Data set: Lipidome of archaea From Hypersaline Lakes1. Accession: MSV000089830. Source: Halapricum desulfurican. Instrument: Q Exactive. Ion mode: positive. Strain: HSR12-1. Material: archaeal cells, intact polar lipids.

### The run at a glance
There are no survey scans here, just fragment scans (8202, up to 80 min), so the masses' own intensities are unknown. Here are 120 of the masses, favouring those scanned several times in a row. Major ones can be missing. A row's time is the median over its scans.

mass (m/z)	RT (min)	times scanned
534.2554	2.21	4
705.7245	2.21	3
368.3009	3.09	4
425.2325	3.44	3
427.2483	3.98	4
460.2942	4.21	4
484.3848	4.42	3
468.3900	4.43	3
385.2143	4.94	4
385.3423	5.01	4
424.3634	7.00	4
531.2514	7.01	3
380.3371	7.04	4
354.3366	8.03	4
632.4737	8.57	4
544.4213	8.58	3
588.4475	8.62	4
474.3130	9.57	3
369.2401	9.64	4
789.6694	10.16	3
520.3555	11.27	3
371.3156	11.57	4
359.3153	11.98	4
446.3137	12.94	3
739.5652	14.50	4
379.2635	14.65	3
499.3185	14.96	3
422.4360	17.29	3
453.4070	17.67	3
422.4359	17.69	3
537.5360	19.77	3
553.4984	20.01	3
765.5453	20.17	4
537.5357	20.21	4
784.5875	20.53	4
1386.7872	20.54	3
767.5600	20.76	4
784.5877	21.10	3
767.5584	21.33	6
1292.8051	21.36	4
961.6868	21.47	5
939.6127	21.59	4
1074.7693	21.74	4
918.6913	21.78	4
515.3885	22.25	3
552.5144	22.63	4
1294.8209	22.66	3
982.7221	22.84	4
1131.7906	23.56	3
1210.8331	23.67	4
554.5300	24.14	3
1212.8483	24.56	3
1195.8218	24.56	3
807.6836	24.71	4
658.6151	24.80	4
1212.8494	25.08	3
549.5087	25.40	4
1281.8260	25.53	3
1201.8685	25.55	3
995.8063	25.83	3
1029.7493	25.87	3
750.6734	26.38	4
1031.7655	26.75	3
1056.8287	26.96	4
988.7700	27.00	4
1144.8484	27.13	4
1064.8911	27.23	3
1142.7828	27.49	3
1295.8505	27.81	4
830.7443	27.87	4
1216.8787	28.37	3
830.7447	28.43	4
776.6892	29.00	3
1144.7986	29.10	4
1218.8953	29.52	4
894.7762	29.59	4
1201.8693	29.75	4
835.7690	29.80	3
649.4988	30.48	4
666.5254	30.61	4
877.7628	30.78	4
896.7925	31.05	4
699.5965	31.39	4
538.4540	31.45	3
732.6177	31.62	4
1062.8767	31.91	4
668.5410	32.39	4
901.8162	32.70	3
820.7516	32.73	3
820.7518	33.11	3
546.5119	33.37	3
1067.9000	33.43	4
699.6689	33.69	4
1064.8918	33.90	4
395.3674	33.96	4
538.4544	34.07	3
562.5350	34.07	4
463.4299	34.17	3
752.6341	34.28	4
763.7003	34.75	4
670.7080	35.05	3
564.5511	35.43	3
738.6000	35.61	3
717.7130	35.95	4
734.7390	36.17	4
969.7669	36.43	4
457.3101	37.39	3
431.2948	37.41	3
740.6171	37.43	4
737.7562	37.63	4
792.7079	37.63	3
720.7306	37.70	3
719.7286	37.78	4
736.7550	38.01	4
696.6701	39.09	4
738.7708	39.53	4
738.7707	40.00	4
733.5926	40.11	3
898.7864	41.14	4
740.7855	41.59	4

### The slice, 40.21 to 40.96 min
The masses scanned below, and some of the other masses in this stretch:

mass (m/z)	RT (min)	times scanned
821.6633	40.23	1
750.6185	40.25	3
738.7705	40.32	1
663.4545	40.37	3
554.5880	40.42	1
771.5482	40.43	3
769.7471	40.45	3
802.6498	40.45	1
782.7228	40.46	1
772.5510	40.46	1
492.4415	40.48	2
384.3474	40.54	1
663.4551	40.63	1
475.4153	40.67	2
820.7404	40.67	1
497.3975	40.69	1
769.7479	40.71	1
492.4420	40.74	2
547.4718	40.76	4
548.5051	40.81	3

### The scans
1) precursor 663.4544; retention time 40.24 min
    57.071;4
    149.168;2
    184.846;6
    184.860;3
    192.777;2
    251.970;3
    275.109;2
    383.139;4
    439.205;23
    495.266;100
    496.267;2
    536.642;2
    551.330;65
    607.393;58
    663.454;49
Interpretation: Tris(2,4-di-tert-butylphenyl)phosphate, C42H63O4P, [M+H]+, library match (level 2). SMILES c1(C(C)(C)C)ccc(OP(=O)(Oc2ccc(C(C)(C)C)cc2C(C)(C)C)Oc2ccc(C(C)(C)C)cc2C(C)(C)C)c(C(C)(C)C)c1.
Fragment ions: 439.205 = C26H32O4P+ | 551.330 = C34H48O4P+ | 607.393 = C38H56O4P+ (loss of C4H8) | 663.454 = precursor

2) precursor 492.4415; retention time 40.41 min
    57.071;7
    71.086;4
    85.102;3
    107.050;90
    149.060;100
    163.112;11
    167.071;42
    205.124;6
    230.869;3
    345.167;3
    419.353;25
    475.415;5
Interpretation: C31H58NO3+; most likely C31H54O3 as [M+NH4]+. No structure assigned. Class: Fatty Acyls.
Structure candidates for C31H54O3 [M+NH4]+, most likely first: octadecyl 3-(3-tert-butyl-4-hydroxyphenyl)propanoate, CCCCCCCCCCCCCCCCCCOC(=O)CCc1ccc(O)c(C(C)(C)C)c1: 62% | tetradecyl 3-(3,5-ditert-butyl-4-hydroxyphenyl)propanoate, CCCCCCCCCCCCCCOC(=O)CCc1cc(C(C)(C)C)c(O)c(C(C)(C)C)c1: 4% | something else: 34%
Fragment ions: 57.071 = C4H9+ | 107.050 = C7H7O+ | 149.060 = C9H9O2+ | 163.112 = C11H15O+ | 167.071 = C9H11O3+ | 205.124 = C13H17O2+ | 419.353 = C27H47O3+ (loss of C4H11N)

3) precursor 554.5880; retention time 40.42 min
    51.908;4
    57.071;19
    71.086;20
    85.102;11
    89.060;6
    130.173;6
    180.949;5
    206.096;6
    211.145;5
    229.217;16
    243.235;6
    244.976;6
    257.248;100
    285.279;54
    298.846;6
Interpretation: Ion formula probably C36H76NO2+.

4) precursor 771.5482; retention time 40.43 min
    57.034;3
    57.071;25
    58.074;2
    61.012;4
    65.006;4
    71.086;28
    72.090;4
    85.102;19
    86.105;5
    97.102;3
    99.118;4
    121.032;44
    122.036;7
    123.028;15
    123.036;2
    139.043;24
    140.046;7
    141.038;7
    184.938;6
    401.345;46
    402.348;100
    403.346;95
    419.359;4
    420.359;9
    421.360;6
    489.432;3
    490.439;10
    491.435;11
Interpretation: Ion formula probably C52H76KO2+. This ion alone may not settle the call.

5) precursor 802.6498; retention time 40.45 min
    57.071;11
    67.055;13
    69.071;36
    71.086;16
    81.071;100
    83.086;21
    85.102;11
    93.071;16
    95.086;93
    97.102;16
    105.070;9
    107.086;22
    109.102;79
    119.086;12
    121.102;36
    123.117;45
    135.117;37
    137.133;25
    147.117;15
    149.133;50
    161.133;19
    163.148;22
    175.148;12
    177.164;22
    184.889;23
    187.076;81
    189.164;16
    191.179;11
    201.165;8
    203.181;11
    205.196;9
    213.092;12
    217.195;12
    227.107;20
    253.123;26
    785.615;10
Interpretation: Fragments with one fitting formula: 161.133 C12H17+, 147.117 C11H15+, 137.133 C10H17+, 135.117 C10H15+, 123.117 C9H15+, 121.102 C9H13+, 119.086 C9H11+, 109.102 C8H13+, 107.086 C8H11+, 97.102 C7H13+, 95.086 C7H11+, 93.071 C7H9+, 85.102 C6H13+, 83.086 C6H11+, 81.071 C6H9+. No formula scored well. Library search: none.

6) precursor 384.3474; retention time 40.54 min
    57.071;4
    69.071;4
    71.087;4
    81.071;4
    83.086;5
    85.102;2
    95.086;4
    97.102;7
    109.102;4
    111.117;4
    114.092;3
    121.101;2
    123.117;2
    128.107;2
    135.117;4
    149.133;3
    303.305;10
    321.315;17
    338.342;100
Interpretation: Ion formula C23H46NO3+; adduct and structure open.

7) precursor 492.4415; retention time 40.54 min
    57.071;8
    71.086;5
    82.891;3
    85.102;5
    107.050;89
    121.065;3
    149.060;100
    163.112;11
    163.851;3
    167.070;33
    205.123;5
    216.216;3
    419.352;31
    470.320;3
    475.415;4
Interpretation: C31H58NO3+; most likely C31H54O3 as [M+NH4]+. No structure assigned.
Structure candidates for C31H54O3 [M+NH4]+, most likely first: octadecyl 3-(3-tert-butyl-4-hydroxyphenyl)propanoate, CCCCCCCCCCCCCCCCCCOC(=O)CCc1ccc(O)c(C(C)(C)C)c1: 62% | tetradecyl 3-(3,5-ditert-butyl-4-hydroxyphenyl)propanoate, CCCCCCCCCCCCCCOC(=O)CCc1cc(C(C)(C)C)c(O)c(C(C)(C)C)c1: 4% | something else: 34%
Fragment ions: 57.071 = C4H9+ | 71.086 = C5H11+ | 85.102 = C6H13+ | 107.050 = C7H7O+ | 149.060 = C9H9O2+ | 163.112 = C11H15O+ | 167.070 = C9H11O3+ | 205.123 = C13H17O2+

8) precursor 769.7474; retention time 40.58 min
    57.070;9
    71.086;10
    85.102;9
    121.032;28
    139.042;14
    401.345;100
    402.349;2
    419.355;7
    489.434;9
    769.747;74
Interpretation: Fragments with one fitting formula: 85.102 C6H13+, 71.086 C5H11+, 57.070 C4H9+. No formula scored well. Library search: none.

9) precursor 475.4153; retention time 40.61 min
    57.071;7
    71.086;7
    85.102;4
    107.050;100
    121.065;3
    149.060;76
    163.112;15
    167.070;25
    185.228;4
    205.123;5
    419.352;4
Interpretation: [M+H]+ of C31H54O3; probably octadecyl 3-(3-tert-butyl-4-hydroxyphenyl)propanoate, CCCCCCCCCCCCCCCCCCOC(=O)CCc1ccc(O)c(C(C)(C)C)c1 or a near isomer.
Fragment ions: 57.071 = C4H9+ | 71.086 = C5H11+ | 107.050 = C7H7O+ | 149.060 = C9H9O2+ | 163.112 = C11H15O+ | 167.070 = C9H11O3+ | 205.123 = C13H17O2+

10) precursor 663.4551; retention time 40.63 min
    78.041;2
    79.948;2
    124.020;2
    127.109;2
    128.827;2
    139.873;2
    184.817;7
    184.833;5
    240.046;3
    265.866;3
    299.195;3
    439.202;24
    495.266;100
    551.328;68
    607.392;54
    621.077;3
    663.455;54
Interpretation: Likely Tris(2,4-di-tert-butylphenyl)phosphate, CC(C)(C)c1ccc(OP(=O)(Oc2ccc(C(C)(C)C)cc2C(C)(C)C)Oc2ccc(C(C)(C)C)cc2C(C)(C)C)c(C(C)(C)C)c1 (C42H63O4P, [M+H]+).

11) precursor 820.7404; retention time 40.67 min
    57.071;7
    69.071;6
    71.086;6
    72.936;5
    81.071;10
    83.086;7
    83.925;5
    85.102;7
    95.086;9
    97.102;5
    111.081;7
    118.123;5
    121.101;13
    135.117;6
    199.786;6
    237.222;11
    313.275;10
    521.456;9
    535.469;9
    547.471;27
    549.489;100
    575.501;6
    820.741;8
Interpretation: Ion formula C51H98NO6+; adduct and structure open.

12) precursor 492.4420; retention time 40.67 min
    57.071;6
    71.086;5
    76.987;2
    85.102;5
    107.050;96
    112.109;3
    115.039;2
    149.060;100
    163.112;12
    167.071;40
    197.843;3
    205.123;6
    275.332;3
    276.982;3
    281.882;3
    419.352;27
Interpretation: C31H58NO3+; most likely C31H54O3 as [M+NH4]+. No structure assigned. Class: Fatty Acyls.
Structure candidates for C31H54O3 [M+NH4]+, most likely first: octadecyl 3-(3-tert-butyl-4-hydroxyphenyl)propanoate, CCCCCCCCCCCCCCCCCCOC(=O)CCc1ccc(O)c(C(C)(C)C)c1: 62% | tetradecyl 3-(3,5-ditert-butyl-4-hydroxyphenyl)propanoate, CCCCCCCCCCCCCCOC(=O)CCc1cc(C(C)(C)C)c(O)c(C(C)(C)C)c1: 4% | something else: 34%
Fragment ions: 57.071 = C4H9+ | 71.086 = C5H11+ | 85.102 = C6H13+ | 107.050 = C7H7O+ | 149.060 = C9H9O2+ | 163.112 = C11H15O+ | 167.071 = C9H11O3+ | 205.123 = C13H17O2+

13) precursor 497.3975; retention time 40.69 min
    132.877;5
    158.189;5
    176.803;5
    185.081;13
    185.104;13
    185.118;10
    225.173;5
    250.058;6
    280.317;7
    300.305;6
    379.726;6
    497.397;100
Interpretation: Ion formula C31H54NaO3+; adduct and structure open. This ion alone may not settle the call.

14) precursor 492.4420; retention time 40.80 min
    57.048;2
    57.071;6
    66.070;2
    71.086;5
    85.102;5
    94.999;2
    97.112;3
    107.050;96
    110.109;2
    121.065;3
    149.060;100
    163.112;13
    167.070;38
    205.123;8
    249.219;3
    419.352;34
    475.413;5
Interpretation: C31H58NO3+; most likely C31H54O3 as [M+NH4]+. No structure assigned.
Structure candidates for C31H54O3 [M+NH4]+, most likely first: octadecyl 3-(3-tert-butyl-4-hydroxyphenyl)propanoate, CCCCCCCCCCCCCCCCCCOC(=O)CCc1ccc(O)c(C(C)(C)C)c1: 62% | tetradecyl 3-(3,5-ditert-butyl-4-hydroxyphenyl)propanoate, CCCCCCCCCCCCCCOC(=O)CCc1cc(C(C)(C)C)c(O)c(C(C)(C)C)c1: 4% | something else: 34%
Fragment ions: 57.071 = C4H9+ | 71.086 = C5H11+ | 85.102 = C6H13+ | 107.050 = C7H7O+ | 149.060 = C9H9O2+ | 163.112 = C11H15O+ | 167.070 = C9H11O3+ | 205.123 = C13H17O2+

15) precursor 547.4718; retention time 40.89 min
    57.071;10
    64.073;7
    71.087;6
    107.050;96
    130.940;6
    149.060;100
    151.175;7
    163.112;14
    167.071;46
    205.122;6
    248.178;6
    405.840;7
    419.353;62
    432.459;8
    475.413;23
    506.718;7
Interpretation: Ion formula C35H63O4+; adduct and structure open.
Fragment ions: 57.071 = C4H9+ | 71.087 = C5H11+ | 107.050 = C7H7O+ | 149.060 = C9H9O2+ | 163.112 = C11H15O+ | 167.071 = C9H11O3+ | 419.353 = C27H47O3+

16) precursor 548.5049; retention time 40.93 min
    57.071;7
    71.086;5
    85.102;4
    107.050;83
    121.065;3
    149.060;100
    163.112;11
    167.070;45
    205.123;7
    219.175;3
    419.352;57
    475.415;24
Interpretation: [M+NH4]+ of C35H62O3; probably Irganox 1076, CCCCCCCCCCCCCCCCCCOC(=O)CCc1cc(C(C)(C)C)c(O)c(C(C)(C)C)c1 or a near isomer. Class: Fatty Acyls.
Fragment ions: 57.071 = C4H9+ | 71.086 = C5H11+ | 85.102 = C6H13+ | 107.050 = C7H7O+ | 149.060 = C9H9O2+ | 163.112 = C11H15O+ | 167.070 = C9H11O3+ | 205.123 = C13H17O2+

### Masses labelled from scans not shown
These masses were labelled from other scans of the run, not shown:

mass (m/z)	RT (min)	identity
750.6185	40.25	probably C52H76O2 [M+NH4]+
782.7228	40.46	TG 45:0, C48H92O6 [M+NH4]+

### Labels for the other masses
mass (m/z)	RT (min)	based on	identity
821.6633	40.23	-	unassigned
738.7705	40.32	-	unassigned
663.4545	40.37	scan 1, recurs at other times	putatively Tris(2,4-di-tert-butylphenyl)phosphate, C42H63O4P [M+H]+, usually a lab contaminant (perhaps background, or a peak's tail)
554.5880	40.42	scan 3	tentatively C36H76NO2+
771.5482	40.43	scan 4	tentatively C52H76KO2+
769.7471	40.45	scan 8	unassigned
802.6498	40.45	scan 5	unassigned
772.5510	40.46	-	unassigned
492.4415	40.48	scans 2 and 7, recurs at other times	probably C31H54O3 [M+NH4]+ (perhaps background, or a peak's tail)
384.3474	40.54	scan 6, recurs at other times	probably C23H46NO3+ (perhaps background, or a peak's tail)
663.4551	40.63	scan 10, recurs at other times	likely Tris(2,4-di-tert-butylphenyl)phosphate, C42H63O4P [M+H]+, usually a lab contaminant (perhaps background, or a peak's tail)
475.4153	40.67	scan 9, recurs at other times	likely octadecyl 3-(3-tert-butyl-4-hydroxyphenyl)propanoate or an isomer, C31H54O3 [M+H]+, usually a lab contaminant (perhaps background, or a peak's tail)
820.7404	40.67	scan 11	probably C51H98NO6+
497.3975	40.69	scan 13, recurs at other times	probably C31H54NaO3+ (perhaps background, or a peak's tail)
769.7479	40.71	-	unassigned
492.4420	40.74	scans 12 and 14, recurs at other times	probably C31H54O3 [M+NH4]+ (perhaps background, or a peak's tail)
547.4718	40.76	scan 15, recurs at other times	C35H63O4+ (perhaps background, or a peak's tail)
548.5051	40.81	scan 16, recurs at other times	likely Irganox 1076 or an isomer, C35H62O3 [M+NH4]+, usually a lab contaminant (perhaps background, or a peak's tail)